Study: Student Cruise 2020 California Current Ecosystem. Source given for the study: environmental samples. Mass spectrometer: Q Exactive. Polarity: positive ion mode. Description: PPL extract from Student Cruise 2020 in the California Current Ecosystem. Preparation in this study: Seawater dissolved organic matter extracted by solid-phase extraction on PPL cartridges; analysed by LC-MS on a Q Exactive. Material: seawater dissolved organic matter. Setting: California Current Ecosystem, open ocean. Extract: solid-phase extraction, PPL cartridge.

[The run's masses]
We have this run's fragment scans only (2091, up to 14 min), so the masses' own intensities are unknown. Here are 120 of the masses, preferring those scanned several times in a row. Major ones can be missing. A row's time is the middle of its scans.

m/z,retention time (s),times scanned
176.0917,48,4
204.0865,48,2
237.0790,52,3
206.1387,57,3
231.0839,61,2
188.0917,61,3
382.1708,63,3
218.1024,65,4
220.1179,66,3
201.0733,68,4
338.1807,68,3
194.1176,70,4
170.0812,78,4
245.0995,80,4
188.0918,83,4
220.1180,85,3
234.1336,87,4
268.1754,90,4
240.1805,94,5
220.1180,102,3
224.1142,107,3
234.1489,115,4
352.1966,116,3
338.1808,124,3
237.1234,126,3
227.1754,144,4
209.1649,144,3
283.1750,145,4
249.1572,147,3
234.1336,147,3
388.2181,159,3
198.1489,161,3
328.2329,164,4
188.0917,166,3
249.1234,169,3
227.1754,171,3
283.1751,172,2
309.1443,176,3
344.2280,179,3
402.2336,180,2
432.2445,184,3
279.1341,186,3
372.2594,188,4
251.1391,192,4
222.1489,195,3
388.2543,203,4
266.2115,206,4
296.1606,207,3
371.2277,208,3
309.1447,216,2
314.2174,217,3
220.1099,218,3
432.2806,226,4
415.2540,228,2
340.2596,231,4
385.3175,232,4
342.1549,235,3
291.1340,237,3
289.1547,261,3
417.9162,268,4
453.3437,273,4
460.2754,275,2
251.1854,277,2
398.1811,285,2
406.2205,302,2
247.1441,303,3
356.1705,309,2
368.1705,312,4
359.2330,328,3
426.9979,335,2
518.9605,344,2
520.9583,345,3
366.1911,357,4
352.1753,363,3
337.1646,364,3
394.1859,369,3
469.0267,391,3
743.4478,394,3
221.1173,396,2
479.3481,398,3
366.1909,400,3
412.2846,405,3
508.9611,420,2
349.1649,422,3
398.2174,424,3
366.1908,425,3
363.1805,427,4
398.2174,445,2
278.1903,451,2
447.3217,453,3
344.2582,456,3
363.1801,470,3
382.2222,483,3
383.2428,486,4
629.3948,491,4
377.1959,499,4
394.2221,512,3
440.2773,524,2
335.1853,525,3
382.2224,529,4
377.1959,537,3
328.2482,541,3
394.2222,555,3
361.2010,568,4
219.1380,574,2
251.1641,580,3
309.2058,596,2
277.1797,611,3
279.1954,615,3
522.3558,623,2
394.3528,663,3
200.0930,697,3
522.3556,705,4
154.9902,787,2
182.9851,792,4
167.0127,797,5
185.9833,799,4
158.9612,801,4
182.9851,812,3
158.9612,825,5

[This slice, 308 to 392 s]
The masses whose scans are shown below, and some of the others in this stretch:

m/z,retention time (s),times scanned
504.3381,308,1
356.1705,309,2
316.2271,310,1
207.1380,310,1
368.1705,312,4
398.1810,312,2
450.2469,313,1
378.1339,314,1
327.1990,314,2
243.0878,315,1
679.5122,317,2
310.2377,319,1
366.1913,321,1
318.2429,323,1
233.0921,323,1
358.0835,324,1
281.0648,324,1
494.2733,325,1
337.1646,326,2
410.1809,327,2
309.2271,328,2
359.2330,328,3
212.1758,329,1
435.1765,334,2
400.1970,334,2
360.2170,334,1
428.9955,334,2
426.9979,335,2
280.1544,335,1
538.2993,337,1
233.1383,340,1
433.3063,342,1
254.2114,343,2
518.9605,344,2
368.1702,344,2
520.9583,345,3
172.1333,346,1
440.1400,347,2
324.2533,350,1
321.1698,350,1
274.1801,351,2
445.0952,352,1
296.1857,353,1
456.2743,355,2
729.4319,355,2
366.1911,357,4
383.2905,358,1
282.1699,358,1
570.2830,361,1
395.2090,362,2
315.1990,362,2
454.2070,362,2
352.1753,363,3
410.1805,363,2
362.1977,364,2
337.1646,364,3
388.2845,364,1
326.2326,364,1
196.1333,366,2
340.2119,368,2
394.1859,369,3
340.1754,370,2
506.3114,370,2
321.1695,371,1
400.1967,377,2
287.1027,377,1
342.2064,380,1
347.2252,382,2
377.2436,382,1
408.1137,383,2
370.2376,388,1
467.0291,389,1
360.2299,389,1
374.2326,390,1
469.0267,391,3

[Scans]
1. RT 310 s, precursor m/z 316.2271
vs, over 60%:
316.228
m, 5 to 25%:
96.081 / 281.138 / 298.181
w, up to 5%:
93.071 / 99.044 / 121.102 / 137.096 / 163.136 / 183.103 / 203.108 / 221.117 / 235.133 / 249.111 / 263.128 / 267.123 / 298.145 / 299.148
The ion is C20H30NO2+.

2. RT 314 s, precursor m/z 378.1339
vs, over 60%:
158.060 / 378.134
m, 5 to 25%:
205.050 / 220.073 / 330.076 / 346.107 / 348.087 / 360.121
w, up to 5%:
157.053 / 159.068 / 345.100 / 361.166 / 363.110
The ion is C22H20NO5+.
Fragment ions: m/z 378.134 precursor | m/z 348.087 C20H14NO5+ loss of C2H6 | m/z 330.076 C20H12NO4+ | m/z 220.073 C12H12O4+• | m/z 205.050 C11H9O4+ loss of C11H11NO | m/z 158.060 C10H8NO+

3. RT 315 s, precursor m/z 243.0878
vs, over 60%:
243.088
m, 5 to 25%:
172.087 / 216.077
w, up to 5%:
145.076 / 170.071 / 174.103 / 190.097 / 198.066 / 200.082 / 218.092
Level 2: lumichrome | C12H10N4O2 | [M+H]+ | c1(O)nc(O)nc2nc3cc(C)c(C)cc3nc12. Class: Organoheterocyclic compounds > Pteridines and derivatives.
Fragment ions: m/z 243.088 precursor | m/z 216.077 C11H10N3O2+ loss of HCN | m/z 200.082 C11H10N3O+ loss of HNCO | m/z 198.066 C11H8N3O+ loss of CH3NO | m/z 172.087 C10H10N3+ loss of C2HNO2

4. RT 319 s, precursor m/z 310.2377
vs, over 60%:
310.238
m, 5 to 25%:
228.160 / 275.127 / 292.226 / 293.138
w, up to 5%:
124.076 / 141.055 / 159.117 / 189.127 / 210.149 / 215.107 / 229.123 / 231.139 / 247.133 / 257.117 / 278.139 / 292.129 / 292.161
Tentative composition C18H32NO3+. Another ion of the same compound would help confirm this.

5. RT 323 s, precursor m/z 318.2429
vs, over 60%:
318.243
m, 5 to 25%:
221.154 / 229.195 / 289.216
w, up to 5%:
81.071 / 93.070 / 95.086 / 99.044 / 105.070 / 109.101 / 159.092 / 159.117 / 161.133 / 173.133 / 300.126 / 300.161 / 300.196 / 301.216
C20H32NO2+; most likely C20H31NO2 as [M+H]+. No structure assigned.
Fragment ions: m/z 318.243 precursor | m/z 301.216 C20H29O2+ loss of NH3 | m/z 289.216 C19H29O2+ loss of CH3N | m/z 229.195 C17H25+ loss of C3H7NO2 | m/z 221.154 C14H21O2+ loss of C6H11N | m/z 173.133 C13H17+ loss of C7H15NO2 | m/z 161.133 C12H17+ loss of C8H15NO2 | m/z 159.117 C12H15+ loss of C8H17NO2 | m/z 109.101 C8H13+ | m/z 105.070 C8H9+ | m/z 99.044 C5H7O2+ | m/z 95.086 C7H11+ | m/z 93.070 C7H9+ | m/z 81.071 C6H9+

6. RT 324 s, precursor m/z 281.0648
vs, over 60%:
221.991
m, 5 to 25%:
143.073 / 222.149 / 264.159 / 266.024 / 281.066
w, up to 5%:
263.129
The ion is C13H18BrN2+.
Candidates for C13H18BrN2 [M]+, with the chance of each: 2-(5-bromo-1H-indol-3-yl)ethyl-trimethylazanium, C[N+](C)(C)CCc1c[nH]c2ccc(Br)cc12 0.07 | C[N+](C)(C)CCc1c[nH]c2cc(Br)ccc12 (in silico) 0.06 | not listed 0.87
Fragment ions: m/z 281.066 precursor | m/z 221.991 C10H9BrN+ loss of C3H9N | m/z 143.073 C10H9N+•

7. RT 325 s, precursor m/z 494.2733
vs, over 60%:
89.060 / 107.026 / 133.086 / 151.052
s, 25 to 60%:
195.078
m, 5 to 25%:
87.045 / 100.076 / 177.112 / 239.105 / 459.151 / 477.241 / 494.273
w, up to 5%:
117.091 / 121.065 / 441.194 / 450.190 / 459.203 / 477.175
The ion is C20H45ClNO10+. Class: Organooxygen compounds.
Fragment ions: m/z 494.273 precursor | m/z 239.105 C10H20ClO4+ | m/z 195.078 C8H16ClO3+ | m/z 177.112 C8H17O4+ | m/z 151.052 C6H12ClO2+ | m/z 121.065 C8H9O+ | m/z 107.026 C4H8ClO+ | m/z 89.060 C4H9O2+ | m/z 87.045 C4H7O2+

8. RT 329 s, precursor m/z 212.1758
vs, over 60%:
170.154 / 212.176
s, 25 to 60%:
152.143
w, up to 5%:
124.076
C11H22N3O+; most likely C11H21N3O as [M+H]+. No structure assigned.
Fragment ions: m/z 212.176 precursor | m/z 170.154 C10H20NO+ loss of CH2N2 | m/z 152.143 C10H18N+ loss of CH4N2O

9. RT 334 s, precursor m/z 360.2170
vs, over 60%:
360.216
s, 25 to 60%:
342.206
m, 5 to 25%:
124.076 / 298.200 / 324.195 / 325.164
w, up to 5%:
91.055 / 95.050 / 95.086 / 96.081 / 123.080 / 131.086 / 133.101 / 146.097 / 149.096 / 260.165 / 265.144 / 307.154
The ion is C21H30NO4+.
Fragment ions: m/z 360.216 precursor | m/z 342.206 C21H28NO3+ loss of H2O | m/z 265.144 C15H21O4+ loss of C6H9N | m/z 260.165 C16H22NO2+ loss of C5H8O2 | m/z 149.096 C10H13O+ | m/z 146.097 C10H12N+ | m/z 131.086 C10H11+ | m/z 124.076 C7H10NO+ | m/z 123.080 C8H11O+ | m/z 96.081 C6H10N+ | m/z 95.086 C7H11+ | m/z 95.050 C6H7O+ | m/z 91.055 C7H7+

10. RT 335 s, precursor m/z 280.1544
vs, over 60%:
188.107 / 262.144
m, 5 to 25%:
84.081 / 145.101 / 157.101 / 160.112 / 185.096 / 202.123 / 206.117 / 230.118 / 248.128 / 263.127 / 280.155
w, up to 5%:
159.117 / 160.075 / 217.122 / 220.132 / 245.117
The ion is C15H22NO4+.
Fragment ions: m/z 280.155 precursor | m/z 262.144 C15H20NO3+ loss of H2O | m/z 230.118 C14H16NO2+ | m/z 217.122 C14H17O2+ loss of CH5NO2 | m/z 206.117 C12H16NO2+ loss of C3H6O2 | m/z 202.123 C13H16NO+ loss of C2H6O3 | m/z 188.107 C12H14NO+ loss of C3H8O3 | m/z 185.096 C13H13O+ | m/z 160.112 C11H14N+ loss of C4H8O4 | m/z 159.117 C12H15+ loss of C3H7NO4 | m/z 157.101 C12H13+ loss of C3H9NO4 | m/z 145.101 C11H13+ loss of C4H9NO4 | m/z 84.081 C5H10N+ loss of C10H12O4

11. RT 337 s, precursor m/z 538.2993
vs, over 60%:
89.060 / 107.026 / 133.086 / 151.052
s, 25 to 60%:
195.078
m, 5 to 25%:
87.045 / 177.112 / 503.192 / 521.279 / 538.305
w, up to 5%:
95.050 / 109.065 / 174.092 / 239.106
C22H49ClNO11+; most likely C22H45ClO11 as [M+NH4]+. No structure assigned.
Candidates for C22H45ClO11 [M+NH4]+, with the chance of each: OCCOCCOCCOCCOCCOCCOCCOCCOCCOCCOCCCl 0.46 | not listed 0.54
Fragment ions: m/z 538.305 precursor | m/z 239.106 C10H20ClO4+ | m/z 195.078 C8H16ClO3+ | m/z 177.112 C8H17O4+ | m/z 151.052 C6H12ClO2+ | m/z 107.026 C4H8ClO+ | m/z 89.060 C4H9O2+ | m/z 87.045 C4H7O2+

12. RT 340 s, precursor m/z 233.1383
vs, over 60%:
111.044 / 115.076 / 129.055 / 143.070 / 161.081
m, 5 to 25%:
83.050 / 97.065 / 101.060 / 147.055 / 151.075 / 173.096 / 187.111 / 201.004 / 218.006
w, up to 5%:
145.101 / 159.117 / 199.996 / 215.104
C11H21O5+; most likely C11H20O5 as [M+H]+. No structure assigned. Class: Hydroxy acids and derivatives.
Candidates for C11H20O5 [M+H]+, with the chance of each: 6-O-(4-hydroxybutyl) 1-O-methyl hexanedioate, COC(=O)CCCCC(=O)OCCCCO 0.15 | 7-(4-hydroxybutoxy)-7-oxoheptanoic acid, O=C(O)CCCCCC(=O)OCCCCO 0.09 | 7-(3-hydroxybutoxy)-7-oxoheptanoic acid, CC(O)CCOC(=O)CCCCCC(=O)O 0.04 | not listed 0.72
Fragment ions: m/z 161.081 C7H13O4+ loss of C4H8O | m/z 151.075 C9H11O2+ | m/z 143.070 C7H11O3+ loss of C4H10O2 | m/z 129.055 C6H9O3+ loss of C5H12O2 | m/z 115.076 C6H11O2+ loss of C5H10O3 | m/z 111.044 C6H7O2+ | m/z 101.060 C5H9O2+ loss of C6H12O3 | m/z 97.065 C6H9O+ loss of C5H12O4 | m/z 83.050 C5H7O+ loss of C6H14O4

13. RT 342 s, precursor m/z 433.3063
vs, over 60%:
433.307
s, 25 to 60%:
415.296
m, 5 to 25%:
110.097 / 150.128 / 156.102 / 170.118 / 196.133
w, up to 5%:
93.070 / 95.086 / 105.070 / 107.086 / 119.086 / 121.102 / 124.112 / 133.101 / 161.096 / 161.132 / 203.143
C25H41N2O4+; most likely C25H40N2O4 as [M+H]+. No structure assigned.
Fragment ions: m/z 433.307 precursor | m/z 415.296 C25H39N2O3+ loss of H2O | m/z 203.143 C14H19O+ | m/z 196.133 C11H18NO2+ | m/z 170.118 C9H16NO2+ | m/z 161.132 C12H17+ | m/z 161.096 C11H13O+ | m/z 156.102 C8H14NO2+ | m/z 150.128 C10H16N+ | m/z 124.112 C8H14N+ | m/z 121.102 C9H13+ | m/z 119.086 C9H11+ | m/z 110.097 C7H12N+ | m/z 107.086 C8H11+ | m/z 105.070 C8H9+ | m/z 95.086 C7H11+ | m/z 93.070 C7H9+

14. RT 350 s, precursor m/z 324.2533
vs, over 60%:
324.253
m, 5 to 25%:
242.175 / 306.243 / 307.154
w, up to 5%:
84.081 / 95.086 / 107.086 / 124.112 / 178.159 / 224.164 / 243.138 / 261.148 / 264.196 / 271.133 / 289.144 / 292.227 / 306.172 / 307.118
The ion is C19H34NO3+.
Fragment ions: m/z 324.253 precursor | m/z 306.243 C19H32NO2+ loss of H2O | m/z 264.196 C16H26NO2+ loss of C3H8O | m/z 242.175 C13H24NO3+ loss of C6H10 | m/z 224.164 C13H22NO2+ loss of C6H12O | m/z 178.159 C12H20N+ loss of C7H14O3 | m/z 124.112 C8H14N+ | m/z 107.086 C8H11+ | m/z 95.086 C7H11+ | m/z 84.081 C5H10N+

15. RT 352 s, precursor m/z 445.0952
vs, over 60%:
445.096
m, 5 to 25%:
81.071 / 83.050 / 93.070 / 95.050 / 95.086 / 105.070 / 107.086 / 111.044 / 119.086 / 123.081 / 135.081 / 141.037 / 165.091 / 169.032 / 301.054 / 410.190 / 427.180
C16H22NaO13+; most likely C16H22O13 as [M+Na]+. No structure assigned. Another ion of the same compound would help confirm this.
Fragment ions: m/z 445.096 precursor | m/z 301.054 C10H14NaO9+ loss of C6H8O4 | m/z 165.091 C10H13O2+ | m/z 135.081 C9H11O+ | m/z 123.081 C8H11O+ | m/z 119.086 C9H11+ | m/z 111.044 C6H7O2+ | m/z 107.086 C8H11+ | m/z 105.070 C8H9+ | m/z 95.086 C7H11+ | m/z 95.050 C6H7O+ | m/z 93.070 C7H9+ | m/z 83.050 C5H7O+ | m/z 81.071 C6H9+

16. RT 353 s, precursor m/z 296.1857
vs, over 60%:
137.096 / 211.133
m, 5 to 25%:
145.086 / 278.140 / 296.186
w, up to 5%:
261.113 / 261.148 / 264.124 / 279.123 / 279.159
The ion is C16H26NO4+.
Fragment ions: m/z 296.186 precursor | m/z 211.133 C12H19O3+ loss of C4H7NO | m/z 145.086 C7H13O3+ loss of C9H13NO | m/z 137.096 C9H13O+ loss of C7H13NO3

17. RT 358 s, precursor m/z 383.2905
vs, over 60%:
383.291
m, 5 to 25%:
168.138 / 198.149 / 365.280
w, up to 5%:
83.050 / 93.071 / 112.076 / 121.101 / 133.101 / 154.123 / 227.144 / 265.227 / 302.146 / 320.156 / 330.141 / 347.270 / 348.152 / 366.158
C21H39N2O4+; most likely C21H38N2O4 as [M+H]+. No structure assigned.
Fragment ions: m/z 383.291 precursor | m/z 365.280 C21H37N2O3+ loss of H2O | m/z 347.270 C21H35N2O2+ loss of 2 H2O | m/z 198.149 C11H20NO2+ loss of C10H19NO2 | m/z 168.138 C10H18NO+ | m/z 154.123 C9H16NO+ | m/z 121.101 C9H13+ | m/z 112.076 C6H10NO+ | m/z 93.071 C7H9+ | m/z 83.050 C5H7O+

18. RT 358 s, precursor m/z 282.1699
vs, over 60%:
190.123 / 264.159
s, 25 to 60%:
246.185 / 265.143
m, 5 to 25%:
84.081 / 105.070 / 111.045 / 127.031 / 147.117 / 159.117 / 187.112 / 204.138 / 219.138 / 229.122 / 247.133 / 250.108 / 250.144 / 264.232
C15H24NO4+; most likely C15H23NO4 as [M+H]+. No structure assigned.
Fragment ions: m/z 265.143 C15H21O4+ loss of NH3 | m/z 250.144 C14H20NO3+ loss of CH4O | m/z 247.133 C15H19O3+ loss of H2O + NH3 | m/z 229.122 C15H17O2+ loss of 2 H2O + NH3 | m/z 219.138 C14H19O2+ loss of CH5NO2 | m/z 204.138 C13H18NO+ loss of C2H6O3 | m/z 190.123 C12H16NO+ loss of C3H8O3 | m/z 187.112 C13H15O+ | m/z 159.117 C12H15+ loss of C3H9NO4 | m/z 147.117 C11H15+ loss of C4H9NO4 | m/z 111.045 C6H7O2+ loss of C9H17NO2 | m/z 105.070 C8H9+ loss of C7H15NO4 | m/z 84.081 C5H10N+ loss of C10H14O4

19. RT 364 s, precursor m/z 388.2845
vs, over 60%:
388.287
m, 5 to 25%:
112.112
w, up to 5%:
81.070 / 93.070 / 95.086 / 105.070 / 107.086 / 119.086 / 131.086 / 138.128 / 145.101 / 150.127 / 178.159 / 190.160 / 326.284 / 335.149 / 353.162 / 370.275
The ion is C24H38NO3+.
Fragment ions: m/z 388.287 precursor | m/z 370.275 C24H36NO2+ loss of H2O | m/z 326.284 C23H36N+ loss of CH2O3 | m/z 190.160 C13H20N+ loss of C11H18O3 | m/z 178.159 C12H20N+ | m/z 150.127 C10H16N+ | m/z 145.101 C11H13+ | m/z 138.128 C9H16N+ | m/z 131.086 C10H11+ | m/z 119.086 C9H11+ | m/z 112.112 C7H14N+ | m/z 107.086 C8H11+ | m/z 105.070 C8H9+ | m/z 95.086 C7H11+ | m/z 93.070 C7H9+ | m/z 81.070 C6H9+

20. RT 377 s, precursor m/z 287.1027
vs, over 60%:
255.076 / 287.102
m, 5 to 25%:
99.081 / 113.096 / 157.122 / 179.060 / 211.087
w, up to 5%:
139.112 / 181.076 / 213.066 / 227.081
C15H15N2O4+; most likely C15H14N2O4 as [M+H]+. No structure assigned. Class: Harmala alkaloids.
Candidates for C15H14N2O4 [M+H]+, with the chance of each: COC(OC)c1nc(C(=O)O)cc2c1[nH]c1ccccc12 (in silico) 0.19 | not listed 0.81
Fragment ions: m/z 287.102 precursor | m/z 255.076 C14H11N2O3+ loss of CH4O | m/z 211.087 C13H11N2O+ loss of C2H4O3 | m/z 179.060 C12H7N2+ loss of C3H8O4

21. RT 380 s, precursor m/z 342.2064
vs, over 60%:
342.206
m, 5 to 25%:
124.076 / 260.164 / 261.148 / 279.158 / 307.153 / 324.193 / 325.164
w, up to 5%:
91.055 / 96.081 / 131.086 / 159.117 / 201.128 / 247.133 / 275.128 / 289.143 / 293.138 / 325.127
The ion is C21H28NO3+.
Fragment ions: m/z 342.206 precursor | m/z 247.133 C15H19O3+ loss of C6H9N | m/z 201.128 C14H17O+ loss of C7H11NO2 | m/z 159.117 C12H15+ loss of C9H13NO3 | m/z 131.086 C10H11+ | m/z 124.076 C7H10NO+ | m/z 96.081 C6H10N+ | m/z 91.055 C7H7+

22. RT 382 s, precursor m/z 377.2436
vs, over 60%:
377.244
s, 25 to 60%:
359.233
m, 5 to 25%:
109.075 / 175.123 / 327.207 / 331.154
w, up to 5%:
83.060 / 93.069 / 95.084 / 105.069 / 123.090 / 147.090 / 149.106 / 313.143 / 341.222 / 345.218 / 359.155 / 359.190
C21H33N2O4+; most likely C21H32N2O4 as [M+H]+. No structure assigned.
Fragment ions: m/z 377.244 precursor | m/z 359.233 C21H31N2O3+ loss of H2O | m/z 345.218 C20H29N2O3+ loss of CH4O | m/z 327.207 C20H27N2O2+ | m/z 175.123 C11H15N2+

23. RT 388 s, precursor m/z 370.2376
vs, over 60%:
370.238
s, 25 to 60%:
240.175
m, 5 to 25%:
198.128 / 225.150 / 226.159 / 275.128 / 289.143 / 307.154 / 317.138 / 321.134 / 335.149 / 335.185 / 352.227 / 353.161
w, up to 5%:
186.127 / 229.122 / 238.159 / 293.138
C23H32NO3+; most likely C23H31NO3 as [M+H]+. No structure assigned.

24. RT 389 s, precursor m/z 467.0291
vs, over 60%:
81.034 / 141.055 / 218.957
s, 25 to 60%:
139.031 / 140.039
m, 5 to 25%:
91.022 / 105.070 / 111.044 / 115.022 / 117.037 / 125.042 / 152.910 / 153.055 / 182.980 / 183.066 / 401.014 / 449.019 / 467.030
Fragments with one fitting formula: 153.055 C8H9O3+, 141.055 C7H9O3+, 111.044 C6H7O2+, 105.070 C8H9+, 81.034 C5H5O+.

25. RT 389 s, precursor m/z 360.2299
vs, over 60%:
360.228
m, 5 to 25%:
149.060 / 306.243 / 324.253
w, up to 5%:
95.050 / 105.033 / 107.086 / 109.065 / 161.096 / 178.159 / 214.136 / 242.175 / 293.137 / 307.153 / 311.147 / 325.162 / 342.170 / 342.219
Neutral losses: H2O to 342.219, HCl to 324.253. Fragments with one fitting formula: 107.086 C8H11+.

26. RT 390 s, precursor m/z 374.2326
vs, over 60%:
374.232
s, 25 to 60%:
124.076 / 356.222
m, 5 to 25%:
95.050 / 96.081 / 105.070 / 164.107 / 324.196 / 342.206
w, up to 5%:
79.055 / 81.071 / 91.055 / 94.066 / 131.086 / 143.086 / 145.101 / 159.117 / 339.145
C22H32NO4+; most likely C22H31NO4 as [M+H]+. No structure assigned.
Fragment ions: m/z 374.232 precursor | m/z 356.222 C22H30NO3+ loss of H2O | m/z 342.206 C21H28NO3+ loss of CH4O | m/z 324.196 C21H26NO2+ | m/z 164.107 C10H14NO+ | m/z 159.117 C12H15+ | m/z 145.101 C11H13+ | m/z 143.086 C11H11+ | m/z 131.086 C10H11+ | m/z 124.076 C7H10NO+ | m/z 105.070 C8H9+ | m/z 96.081 C6H10N+ | m/z 95.050 C6H7O+ | m/z 94.066 C6H8N+ | m/z 91.055 C7H7+ | m/z 81.071 C6H9+ | m/z 79.055 C6H7+

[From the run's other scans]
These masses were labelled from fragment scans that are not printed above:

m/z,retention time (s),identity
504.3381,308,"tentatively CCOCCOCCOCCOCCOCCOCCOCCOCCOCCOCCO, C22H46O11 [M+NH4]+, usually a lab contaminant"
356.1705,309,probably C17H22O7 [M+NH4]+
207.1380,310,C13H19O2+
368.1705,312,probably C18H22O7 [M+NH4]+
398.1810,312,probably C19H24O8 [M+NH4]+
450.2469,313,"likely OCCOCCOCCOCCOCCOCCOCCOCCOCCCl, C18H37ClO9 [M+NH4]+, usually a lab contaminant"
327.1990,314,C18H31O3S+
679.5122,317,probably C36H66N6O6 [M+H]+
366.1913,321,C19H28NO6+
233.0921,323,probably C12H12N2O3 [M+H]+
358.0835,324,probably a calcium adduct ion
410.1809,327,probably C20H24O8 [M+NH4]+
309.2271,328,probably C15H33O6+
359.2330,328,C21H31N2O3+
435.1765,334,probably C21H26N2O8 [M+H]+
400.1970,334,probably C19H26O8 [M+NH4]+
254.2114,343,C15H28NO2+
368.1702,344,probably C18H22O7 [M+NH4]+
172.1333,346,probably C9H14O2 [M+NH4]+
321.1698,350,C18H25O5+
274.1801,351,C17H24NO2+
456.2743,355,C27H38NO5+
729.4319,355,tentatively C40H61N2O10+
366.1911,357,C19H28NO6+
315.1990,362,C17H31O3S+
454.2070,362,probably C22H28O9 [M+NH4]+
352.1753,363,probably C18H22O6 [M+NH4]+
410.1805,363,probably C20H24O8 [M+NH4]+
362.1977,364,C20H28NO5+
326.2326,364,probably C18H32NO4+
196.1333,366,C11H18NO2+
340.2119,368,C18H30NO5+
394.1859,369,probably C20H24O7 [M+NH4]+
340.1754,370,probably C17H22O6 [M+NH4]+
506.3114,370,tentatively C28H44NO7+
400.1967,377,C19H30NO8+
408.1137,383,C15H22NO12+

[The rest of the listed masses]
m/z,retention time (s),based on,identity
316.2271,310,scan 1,probably C20H30NO2+
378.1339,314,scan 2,C22H20NO5+
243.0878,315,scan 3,"putatively lumichrome, C12H10N4O2 [M+H]+"
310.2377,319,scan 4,tentatively C18H32NO3+
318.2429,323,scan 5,probably C20H31NO2 [M+H]+
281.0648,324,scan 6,C13H18BrN2+
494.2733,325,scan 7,"C20H45ClNO10+, in a PEG-type series, so probably a contaminant"
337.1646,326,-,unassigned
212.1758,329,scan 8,probably C11H21N3O [M+H]+
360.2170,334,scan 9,C21H30NO4+
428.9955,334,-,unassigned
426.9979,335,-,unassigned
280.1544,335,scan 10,C15H22NO4+
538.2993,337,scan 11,"probably C22H45ClO11 [M+NH4]+, in a PEG-type series, so probably a contaminant"
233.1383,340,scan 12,probably C11H20O5 [M+H]+
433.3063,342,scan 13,probably C25H40N2O4 [M+H]+
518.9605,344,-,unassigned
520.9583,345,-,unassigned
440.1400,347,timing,probably [M+NH4]+ of the molecule that gives 445.0952 (C16H22O13)
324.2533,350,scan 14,C19H34NO3+
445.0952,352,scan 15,probably C16H22O13 [M+Na]+
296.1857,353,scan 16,C16H26NO4+
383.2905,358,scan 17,probably C21H38N2O4 [M+H]+
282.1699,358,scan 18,probably C15H23NO4 [M+H]+
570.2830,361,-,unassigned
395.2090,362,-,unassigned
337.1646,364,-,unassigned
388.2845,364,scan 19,C24H38NO3+
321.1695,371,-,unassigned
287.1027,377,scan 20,probably C15H14N2O4 [M+H]+
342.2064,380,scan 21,C21H28NO3+
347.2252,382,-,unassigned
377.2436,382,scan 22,probably C21H32N2O4 [M+H]+
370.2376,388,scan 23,probably C23H31NO3 [M+H]+
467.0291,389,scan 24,unassigned
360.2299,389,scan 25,unassigned
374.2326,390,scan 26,probably C22H31NO4 [M+H]+
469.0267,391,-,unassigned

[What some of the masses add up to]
- At 352 s, 2 masses probably come from one molecule, C16H22O13: 445.0952 [M+Na]+ and 440.1400 [M+NH4]+.